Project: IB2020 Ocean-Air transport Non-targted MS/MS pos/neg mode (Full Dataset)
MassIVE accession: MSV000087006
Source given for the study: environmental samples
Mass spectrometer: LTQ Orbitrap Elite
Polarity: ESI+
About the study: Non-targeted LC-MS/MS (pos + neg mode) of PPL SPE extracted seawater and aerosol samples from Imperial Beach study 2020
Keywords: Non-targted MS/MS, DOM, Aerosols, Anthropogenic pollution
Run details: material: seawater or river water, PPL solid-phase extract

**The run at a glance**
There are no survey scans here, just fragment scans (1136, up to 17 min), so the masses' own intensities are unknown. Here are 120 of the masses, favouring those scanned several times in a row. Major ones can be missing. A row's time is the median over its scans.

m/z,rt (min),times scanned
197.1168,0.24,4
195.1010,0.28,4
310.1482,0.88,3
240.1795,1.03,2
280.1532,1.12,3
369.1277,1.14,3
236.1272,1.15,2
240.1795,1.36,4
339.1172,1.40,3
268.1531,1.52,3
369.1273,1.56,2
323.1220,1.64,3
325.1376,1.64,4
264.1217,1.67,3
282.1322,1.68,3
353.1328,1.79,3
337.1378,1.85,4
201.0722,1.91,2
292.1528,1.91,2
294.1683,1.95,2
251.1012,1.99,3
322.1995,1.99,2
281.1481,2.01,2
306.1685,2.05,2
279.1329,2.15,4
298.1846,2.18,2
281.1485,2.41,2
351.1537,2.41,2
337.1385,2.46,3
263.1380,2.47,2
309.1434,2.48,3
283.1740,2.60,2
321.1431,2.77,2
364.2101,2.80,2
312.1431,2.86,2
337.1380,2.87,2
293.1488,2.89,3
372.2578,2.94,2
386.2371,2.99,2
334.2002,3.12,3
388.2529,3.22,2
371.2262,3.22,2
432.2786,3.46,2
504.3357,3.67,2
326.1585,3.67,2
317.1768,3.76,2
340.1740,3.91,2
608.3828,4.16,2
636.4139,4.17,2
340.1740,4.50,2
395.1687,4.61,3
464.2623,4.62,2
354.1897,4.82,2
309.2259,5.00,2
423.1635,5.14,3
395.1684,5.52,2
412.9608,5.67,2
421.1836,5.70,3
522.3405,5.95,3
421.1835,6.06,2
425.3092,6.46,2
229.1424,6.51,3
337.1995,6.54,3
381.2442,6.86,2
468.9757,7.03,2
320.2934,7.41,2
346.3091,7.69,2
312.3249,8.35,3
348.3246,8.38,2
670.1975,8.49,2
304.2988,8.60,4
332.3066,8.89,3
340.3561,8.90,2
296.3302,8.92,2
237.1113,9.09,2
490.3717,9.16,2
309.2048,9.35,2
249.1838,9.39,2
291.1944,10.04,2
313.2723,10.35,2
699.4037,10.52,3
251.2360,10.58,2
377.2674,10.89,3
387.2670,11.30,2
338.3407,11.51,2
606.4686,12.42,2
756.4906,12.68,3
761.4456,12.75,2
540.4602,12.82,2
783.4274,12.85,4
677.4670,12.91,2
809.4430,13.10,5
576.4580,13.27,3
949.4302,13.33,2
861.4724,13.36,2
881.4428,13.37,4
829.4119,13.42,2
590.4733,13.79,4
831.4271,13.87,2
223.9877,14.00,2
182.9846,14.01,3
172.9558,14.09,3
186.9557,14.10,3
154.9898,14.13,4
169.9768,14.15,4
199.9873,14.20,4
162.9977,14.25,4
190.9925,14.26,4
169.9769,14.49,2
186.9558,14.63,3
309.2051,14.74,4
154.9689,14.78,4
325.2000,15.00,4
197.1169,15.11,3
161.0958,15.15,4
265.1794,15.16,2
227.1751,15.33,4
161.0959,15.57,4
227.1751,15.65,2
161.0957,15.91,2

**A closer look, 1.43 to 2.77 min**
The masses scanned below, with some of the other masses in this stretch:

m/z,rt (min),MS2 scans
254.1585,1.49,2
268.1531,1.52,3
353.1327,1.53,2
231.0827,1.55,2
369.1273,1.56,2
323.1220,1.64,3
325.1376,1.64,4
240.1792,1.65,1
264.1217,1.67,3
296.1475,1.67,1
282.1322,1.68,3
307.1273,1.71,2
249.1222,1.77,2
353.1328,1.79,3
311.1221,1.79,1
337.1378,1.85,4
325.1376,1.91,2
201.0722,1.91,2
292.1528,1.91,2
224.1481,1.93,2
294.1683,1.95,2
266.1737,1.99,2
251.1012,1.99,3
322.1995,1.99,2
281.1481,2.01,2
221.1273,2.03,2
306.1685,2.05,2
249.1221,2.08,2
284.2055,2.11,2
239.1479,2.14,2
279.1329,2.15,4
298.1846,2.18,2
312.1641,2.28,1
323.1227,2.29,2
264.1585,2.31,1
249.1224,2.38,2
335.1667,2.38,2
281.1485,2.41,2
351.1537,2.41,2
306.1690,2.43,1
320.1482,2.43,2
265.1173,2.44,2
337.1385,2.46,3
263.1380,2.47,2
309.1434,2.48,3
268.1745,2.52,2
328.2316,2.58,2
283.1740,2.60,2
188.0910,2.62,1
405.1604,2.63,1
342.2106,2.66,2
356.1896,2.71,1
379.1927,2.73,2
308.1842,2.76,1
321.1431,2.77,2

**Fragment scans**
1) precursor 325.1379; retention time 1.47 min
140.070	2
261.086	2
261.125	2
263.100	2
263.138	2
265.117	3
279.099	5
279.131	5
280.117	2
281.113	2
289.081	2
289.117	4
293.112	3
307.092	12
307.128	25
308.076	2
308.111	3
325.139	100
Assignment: Neutral losses: NH3 to 308.111, H2O to 307.128, 2 H2O to 289.117, CH2O2 to 279.131. By mass alone: 140.070 C7H10NO2+.

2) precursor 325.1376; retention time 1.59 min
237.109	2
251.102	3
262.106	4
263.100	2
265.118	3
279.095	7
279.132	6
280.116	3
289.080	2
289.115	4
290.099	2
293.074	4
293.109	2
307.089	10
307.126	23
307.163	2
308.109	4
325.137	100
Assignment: Likely formula C15H20N2O6 ([M+H]+, ion C15H21N2O6+).

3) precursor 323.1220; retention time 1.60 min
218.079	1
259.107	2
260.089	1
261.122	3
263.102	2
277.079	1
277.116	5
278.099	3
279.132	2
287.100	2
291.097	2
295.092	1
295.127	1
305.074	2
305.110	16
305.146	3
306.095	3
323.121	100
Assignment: Composition C15H19N2O6+; not identified further.

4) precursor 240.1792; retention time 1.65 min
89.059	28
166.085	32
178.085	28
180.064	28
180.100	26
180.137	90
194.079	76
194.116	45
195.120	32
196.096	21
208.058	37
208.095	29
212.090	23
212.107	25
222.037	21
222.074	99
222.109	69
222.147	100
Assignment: Composition C10H26NO5+; not identified further. This scan alone may not settle the call.

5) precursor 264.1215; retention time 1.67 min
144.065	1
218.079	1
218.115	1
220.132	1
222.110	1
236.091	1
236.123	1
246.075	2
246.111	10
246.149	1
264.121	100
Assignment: Likely formula C14H17NO4 ([M+H]+, ion C14H18NO4+).
Peak assignments: m/z 144.065 C6H10NO3+; m/z 220.132 C13H18NO2+; m/z 222.110 C12H16NO3+; m/z 236.091 C12H14NO4+; m/z 246.111 C14H16NO3+; m/z 264.121 precursor

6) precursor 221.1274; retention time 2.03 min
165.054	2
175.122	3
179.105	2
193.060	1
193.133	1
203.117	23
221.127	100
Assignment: Likely formula C12H16N2O2 ([M+H]+, ion C12H17N2O2+).
Peak assignments: m/z 175.122 C11H15N2+; m/z 179.105 C11H15O2+; m/z 203.117 C12H15N2O+; m/z 221.127 precursor
Possible structures for C12H16N2O2 [M+H]+ (probability): 4-(5,6,7,8-tetrahydro-1,8-naphthyridin-2-yl)butanoic acid, O=C(O)CCCc1ccc2c(n1)NCCC2 16%; something else 84%

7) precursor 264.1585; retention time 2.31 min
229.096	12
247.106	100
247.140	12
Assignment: Likely calcium adduct ion: CaC9H26N3O3+.

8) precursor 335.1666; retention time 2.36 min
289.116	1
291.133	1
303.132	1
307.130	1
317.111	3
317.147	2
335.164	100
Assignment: Composition C13H28NaO8+; not identified further. This ion alone may not settle the call.

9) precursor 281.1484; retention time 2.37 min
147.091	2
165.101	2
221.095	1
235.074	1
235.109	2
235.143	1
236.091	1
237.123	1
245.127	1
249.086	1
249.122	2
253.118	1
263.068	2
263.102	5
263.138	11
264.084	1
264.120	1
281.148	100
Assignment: Tentative composition C14H21N2O4+.
Peak assignments: m/z 147.091 C9H11N2+; m/z 165.101 C9H13N2O+; m/z 235.143 C13H19N2O2+; m/z 236.091 C12H14NO4+; m/z 245.127 C14H17N2O2+; m/z 249.122 C13H17N2O3+; m/z 263.138 C14H19N2O3+; m/z 281.148 precursor

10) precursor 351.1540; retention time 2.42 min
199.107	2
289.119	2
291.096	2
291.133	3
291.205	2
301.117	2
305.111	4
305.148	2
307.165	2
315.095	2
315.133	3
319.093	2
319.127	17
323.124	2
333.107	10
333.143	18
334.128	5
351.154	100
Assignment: Tentative composition C17H23N2O6+.
Peak assignments: m/z 199.107 C9H15N2O3+; m/z 291.096 C14H15N2O5+; m/z 291.133 C15H19N2O4+; m/z 301.117 C16H17N2O4+; m/z 305.111 C15H17N2O5+; m/z 305.148 C16H21N2O4+; m/z 315.133 C17H19N2O4+; m/z 319.127 C16H19N2O5+; m/z 333.143 C17H21N2O5+; m/z 351.154 precursor

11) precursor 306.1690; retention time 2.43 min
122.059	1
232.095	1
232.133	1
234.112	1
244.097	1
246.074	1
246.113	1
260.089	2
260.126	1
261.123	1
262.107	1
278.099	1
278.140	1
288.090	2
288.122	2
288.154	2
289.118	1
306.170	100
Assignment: Tentative composition C17H24NO4+. This spectrum alone may not be enough to confirm it.

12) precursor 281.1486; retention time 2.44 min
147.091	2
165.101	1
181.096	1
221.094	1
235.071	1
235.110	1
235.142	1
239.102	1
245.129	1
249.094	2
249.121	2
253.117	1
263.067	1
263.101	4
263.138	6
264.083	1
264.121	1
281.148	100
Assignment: Tentative composition C14H21N2O4+.
Peak assignments: m/z 147.091 C9H11N2+; m/z 165.101 C9H13N2O+; m/z 181.096 C9H13N2O2+; m/z 235.142 C13H19N2O2+; m/z 253.117 C12H17N2O4+; m/z 263.138 C14H19N2O3+; m/z 264.121 C14H18NO4+; m/z 281.148 precursor

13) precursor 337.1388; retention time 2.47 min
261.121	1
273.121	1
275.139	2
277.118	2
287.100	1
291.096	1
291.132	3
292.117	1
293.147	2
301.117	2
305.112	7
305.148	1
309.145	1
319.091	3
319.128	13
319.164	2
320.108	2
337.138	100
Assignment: Tentative composition C16H21N2O6+.

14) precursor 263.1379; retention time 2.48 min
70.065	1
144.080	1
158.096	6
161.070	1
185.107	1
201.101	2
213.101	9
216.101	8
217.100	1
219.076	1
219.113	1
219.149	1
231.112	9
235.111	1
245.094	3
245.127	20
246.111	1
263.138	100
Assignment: Composition C14H19N2O3+; not identified further.
Peak assignments: m/z 70.065 C4H8N+; m/z 144.080 C10H10N+; m/z 158.096 C11H12N+; m/z 161.070 C9H9N2O+; m/z 201.101 C12H13N2O+; m/z 213.101 C13H13N2O+; m/z 216.101 C13H14NO2+; m/z 219.149 C13H19N2O+; m/z 231.112 C13H15N2O2+; m/z 245.127 C14H17N2O2+; m/z 246.111 C14H16NO3+; m/z 263.138 precursor

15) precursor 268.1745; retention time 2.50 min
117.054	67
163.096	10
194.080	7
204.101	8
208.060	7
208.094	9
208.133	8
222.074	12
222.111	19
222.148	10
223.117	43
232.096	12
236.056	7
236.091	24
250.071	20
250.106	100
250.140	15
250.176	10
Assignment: Composition C11H26NO6+; not identified further. This scan alone may not settle the call.

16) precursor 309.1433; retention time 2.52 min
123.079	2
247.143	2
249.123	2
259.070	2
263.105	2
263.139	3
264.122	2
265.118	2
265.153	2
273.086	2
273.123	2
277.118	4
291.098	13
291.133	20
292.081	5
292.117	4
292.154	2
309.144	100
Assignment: Neutral losses: CO2 to 265.153, CH3NO to 264.122.

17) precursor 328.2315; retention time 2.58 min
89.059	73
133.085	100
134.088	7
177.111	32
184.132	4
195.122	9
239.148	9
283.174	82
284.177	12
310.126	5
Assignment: Tentatively CCOCCOCCOCCOCCOCCOCCO (C14H30O7, [M+NH4]+).
Peak assignments: m/z 89.059 C4H9O2+; m/z 133.085 C6H13O3+; m/z 177.111 C8H17O4+; m/z 195.122 C8H19O5+; m/z 239.148 C10H23O6+; m/z 283.174 C12H27O7+
Possible structures for C14H30O7 [M+NH4]+ (probability): CCOCCOCCOCCOCCOCCOCCO 61%; something else 39%

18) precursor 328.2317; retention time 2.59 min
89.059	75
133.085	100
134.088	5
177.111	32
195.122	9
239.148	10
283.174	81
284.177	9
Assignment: Tentatively CCOCCOCCOCCOCCOCCOCCO (C14H30O7, [M+NH4]+). Class: Organooxygen compounds.
Peak assignments: m/z 89.059 C4H9O2+; m/z 133.085 C6H13O3+; m/z 177.111 C8H17O4+; m/z 195.122 C8H19O5+; m/z 239.148 C10H23O6+; m/z 283.174 C12H27O7+
Possible structures for C14H30O7 [M+NH4]+ (probability): CCOCCOCCOCCOCCOCCOCCO 62%; something else 38%

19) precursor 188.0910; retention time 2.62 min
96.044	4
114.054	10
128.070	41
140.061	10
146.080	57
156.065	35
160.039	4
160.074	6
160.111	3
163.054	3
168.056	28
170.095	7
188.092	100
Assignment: Neutral losses: CH4O to 156.065, C2H2O to 146.080, C2H4O2 to 128.070. Formula candidates: C8H14NO4+, score 0.93. If right, neutral C8H13NO4, [M+H]+. If C8H14NO4+: peaks explained: 156.065 C7H10NO3+, 146.080 C6H12NO3+, 128.070 C6H10NO2+, 114.054 C5H8NO2+, 96.044 C5H6NO+.

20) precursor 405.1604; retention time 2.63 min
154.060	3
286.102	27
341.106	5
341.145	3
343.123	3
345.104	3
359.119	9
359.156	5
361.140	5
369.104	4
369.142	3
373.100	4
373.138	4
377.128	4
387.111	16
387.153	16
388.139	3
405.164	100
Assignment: Neutral losses: C2H4 to 377.128, CH2O2 + H2O to 341.145. By mass alone: 154.060 C6H8N3O2+.

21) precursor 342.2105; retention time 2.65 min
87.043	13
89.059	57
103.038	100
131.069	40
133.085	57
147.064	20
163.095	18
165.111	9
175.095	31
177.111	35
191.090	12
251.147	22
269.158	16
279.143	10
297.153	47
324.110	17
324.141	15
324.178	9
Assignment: [M+NH4]+ of C14H28O8; a weak lead is CCOC(=O)COCCOCCOCCOCCOCCO or something close to it.
Peak assignments: m/z 87.043 C4H7O2+; m/z 89.059 C4H9O2+; m/z 103.038 C4H7O3+; m/z 131.069 C6H11O3+; m/z 133.085 C6H13O3+; m/z 147.064 C6H11O4+; m/z 163.095 C7H15O4+; m/z 165.111 C7H17O4+; m/z 175.095 C8H15O4+; m/z 177.111 C8H17O4+; m/z 251.147 C11H23O6+; m/z 269.158 C11H25O7+; m/z 279.143 C12H23O7+; m/z 297.153 C12H25O8+
Possible structures for C14H28O8 [M+NH4]+ (probability): CCOC(=O)COCCOCCOCCOCCOCCO 42%; something else 58%

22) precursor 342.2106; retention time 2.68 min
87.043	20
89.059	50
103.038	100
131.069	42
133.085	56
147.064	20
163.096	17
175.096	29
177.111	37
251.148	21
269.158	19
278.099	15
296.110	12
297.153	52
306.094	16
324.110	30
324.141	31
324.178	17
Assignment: [M+NH4]+ of C14H28O8; a weak lead is CCOC(=O)COCCOCCOCCOCCOCCO or something close to it.
Peak assignments: m/z 87.043 C4H7O2+; m/z 89.059 C4H9O2+; m/z 103.038 C4H7O3+; m/z 131.069 C6H11O3+; m/z 133.085 C6H13O3+; m/z 147.064 C6H11O4+; m/z 163.096 C7H15O4+; m/z 175.096 C8H15O4+; m/z 177.111 C8H17O4+; m/z 251.148 C11H23O6+; m/z 269.158 C11H25O7+; m/z 297.153 C12H25O8+
Possible structures for C14H28O8 [M+NH4]+ (probability): CCOC(=O)COCCOCCOCCOCCOCCO 42%; something else 58%

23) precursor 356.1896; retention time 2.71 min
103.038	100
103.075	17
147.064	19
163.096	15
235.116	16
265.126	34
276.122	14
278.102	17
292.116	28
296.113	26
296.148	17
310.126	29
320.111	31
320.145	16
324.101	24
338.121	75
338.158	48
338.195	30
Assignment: Likely formula C14H26O9 ([M+NH4]+, ion C14H30NO9+).

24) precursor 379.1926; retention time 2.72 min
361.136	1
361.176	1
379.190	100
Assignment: Composition C15H32NaO9+; not identified further. This ion alone may not settle the call.

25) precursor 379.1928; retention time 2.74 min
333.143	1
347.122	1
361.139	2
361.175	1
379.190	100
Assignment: Composition C15H32NaO9+; not identified further. This ion alone may not settle the call.

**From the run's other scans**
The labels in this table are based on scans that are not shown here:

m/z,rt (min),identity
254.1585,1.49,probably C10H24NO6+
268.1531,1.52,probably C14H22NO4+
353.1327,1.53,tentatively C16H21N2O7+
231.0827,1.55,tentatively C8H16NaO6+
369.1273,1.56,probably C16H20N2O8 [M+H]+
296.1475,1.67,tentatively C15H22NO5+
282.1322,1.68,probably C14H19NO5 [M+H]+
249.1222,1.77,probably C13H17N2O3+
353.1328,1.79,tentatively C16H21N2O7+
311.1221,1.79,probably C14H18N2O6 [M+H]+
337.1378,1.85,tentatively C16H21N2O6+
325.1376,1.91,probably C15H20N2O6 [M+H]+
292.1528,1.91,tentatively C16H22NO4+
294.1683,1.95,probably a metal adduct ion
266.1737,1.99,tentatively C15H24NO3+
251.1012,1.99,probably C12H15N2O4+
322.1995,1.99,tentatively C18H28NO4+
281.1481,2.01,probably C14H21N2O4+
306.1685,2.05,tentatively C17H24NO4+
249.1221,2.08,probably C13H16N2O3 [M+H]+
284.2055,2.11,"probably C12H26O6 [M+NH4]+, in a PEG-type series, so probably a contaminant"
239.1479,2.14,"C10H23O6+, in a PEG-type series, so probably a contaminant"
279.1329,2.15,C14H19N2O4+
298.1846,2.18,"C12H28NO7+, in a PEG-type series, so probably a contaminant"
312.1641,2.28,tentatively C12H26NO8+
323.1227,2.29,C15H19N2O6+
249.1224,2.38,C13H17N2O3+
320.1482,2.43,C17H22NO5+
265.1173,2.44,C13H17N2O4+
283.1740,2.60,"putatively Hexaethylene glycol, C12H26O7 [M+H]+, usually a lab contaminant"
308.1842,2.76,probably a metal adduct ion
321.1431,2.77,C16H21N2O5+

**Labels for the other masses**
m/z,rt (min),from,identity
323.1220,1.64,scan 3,probably C15H19N2O6+
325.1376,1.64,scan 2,probably C15H20N2O6 [M+H]+
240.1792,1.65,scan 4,"probably C10H26NO5+, in a PEG-type series, so probably a contaminant"
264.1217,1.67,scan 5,probably C14H17NO4 [M+H]+
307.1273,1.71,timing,probably [M+H-H2O]+ of the molecule that gives 325.1376 (C15H20N2O6)
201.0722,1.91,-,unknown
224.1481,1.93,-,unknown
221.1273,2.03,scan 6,probably C12H16N2O2 [M+H]+
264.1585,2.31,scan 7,probably a calcium adduct ion
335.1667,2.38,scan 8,probably C13H28NaO8+
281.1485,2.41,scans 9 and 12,tentatively C14H21N2O4+
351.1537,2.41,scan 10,tentatively C17H23N2O6+
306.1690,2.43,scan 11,tentatively C17H24NO4+
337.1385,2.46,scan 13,tentatively C16H21N2O6+
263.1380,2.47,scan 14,C14H19N2O3+
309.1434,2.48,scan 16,unknown
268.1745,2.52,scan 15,probably C11H26NO6+
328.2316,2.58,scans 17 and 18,"tentatively CCOCCOCCOCCOCCOCCOCCO, C14H30O7 [M+NH4]+, usually a lab contaminant"
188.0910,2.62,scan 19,unknown
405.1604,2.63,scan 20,unknown
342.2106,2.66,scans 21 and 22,"tentatively CCOC(=O)COCCOCCOCCOCCOCCO or an isomer, C14H28O8 [M+NH4]+, usually a lab contaminant"
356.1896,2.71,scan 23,probably C14H26O9 [M+NH4]+
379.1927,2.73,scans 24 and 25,probably C15H32NaO9+

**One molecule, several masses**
- At 1.64 min, 2 masses probably come from one molecule, C15H20N2O6: 325.1376 [M+H]+ and 307.1273 [M+H-H2O]+.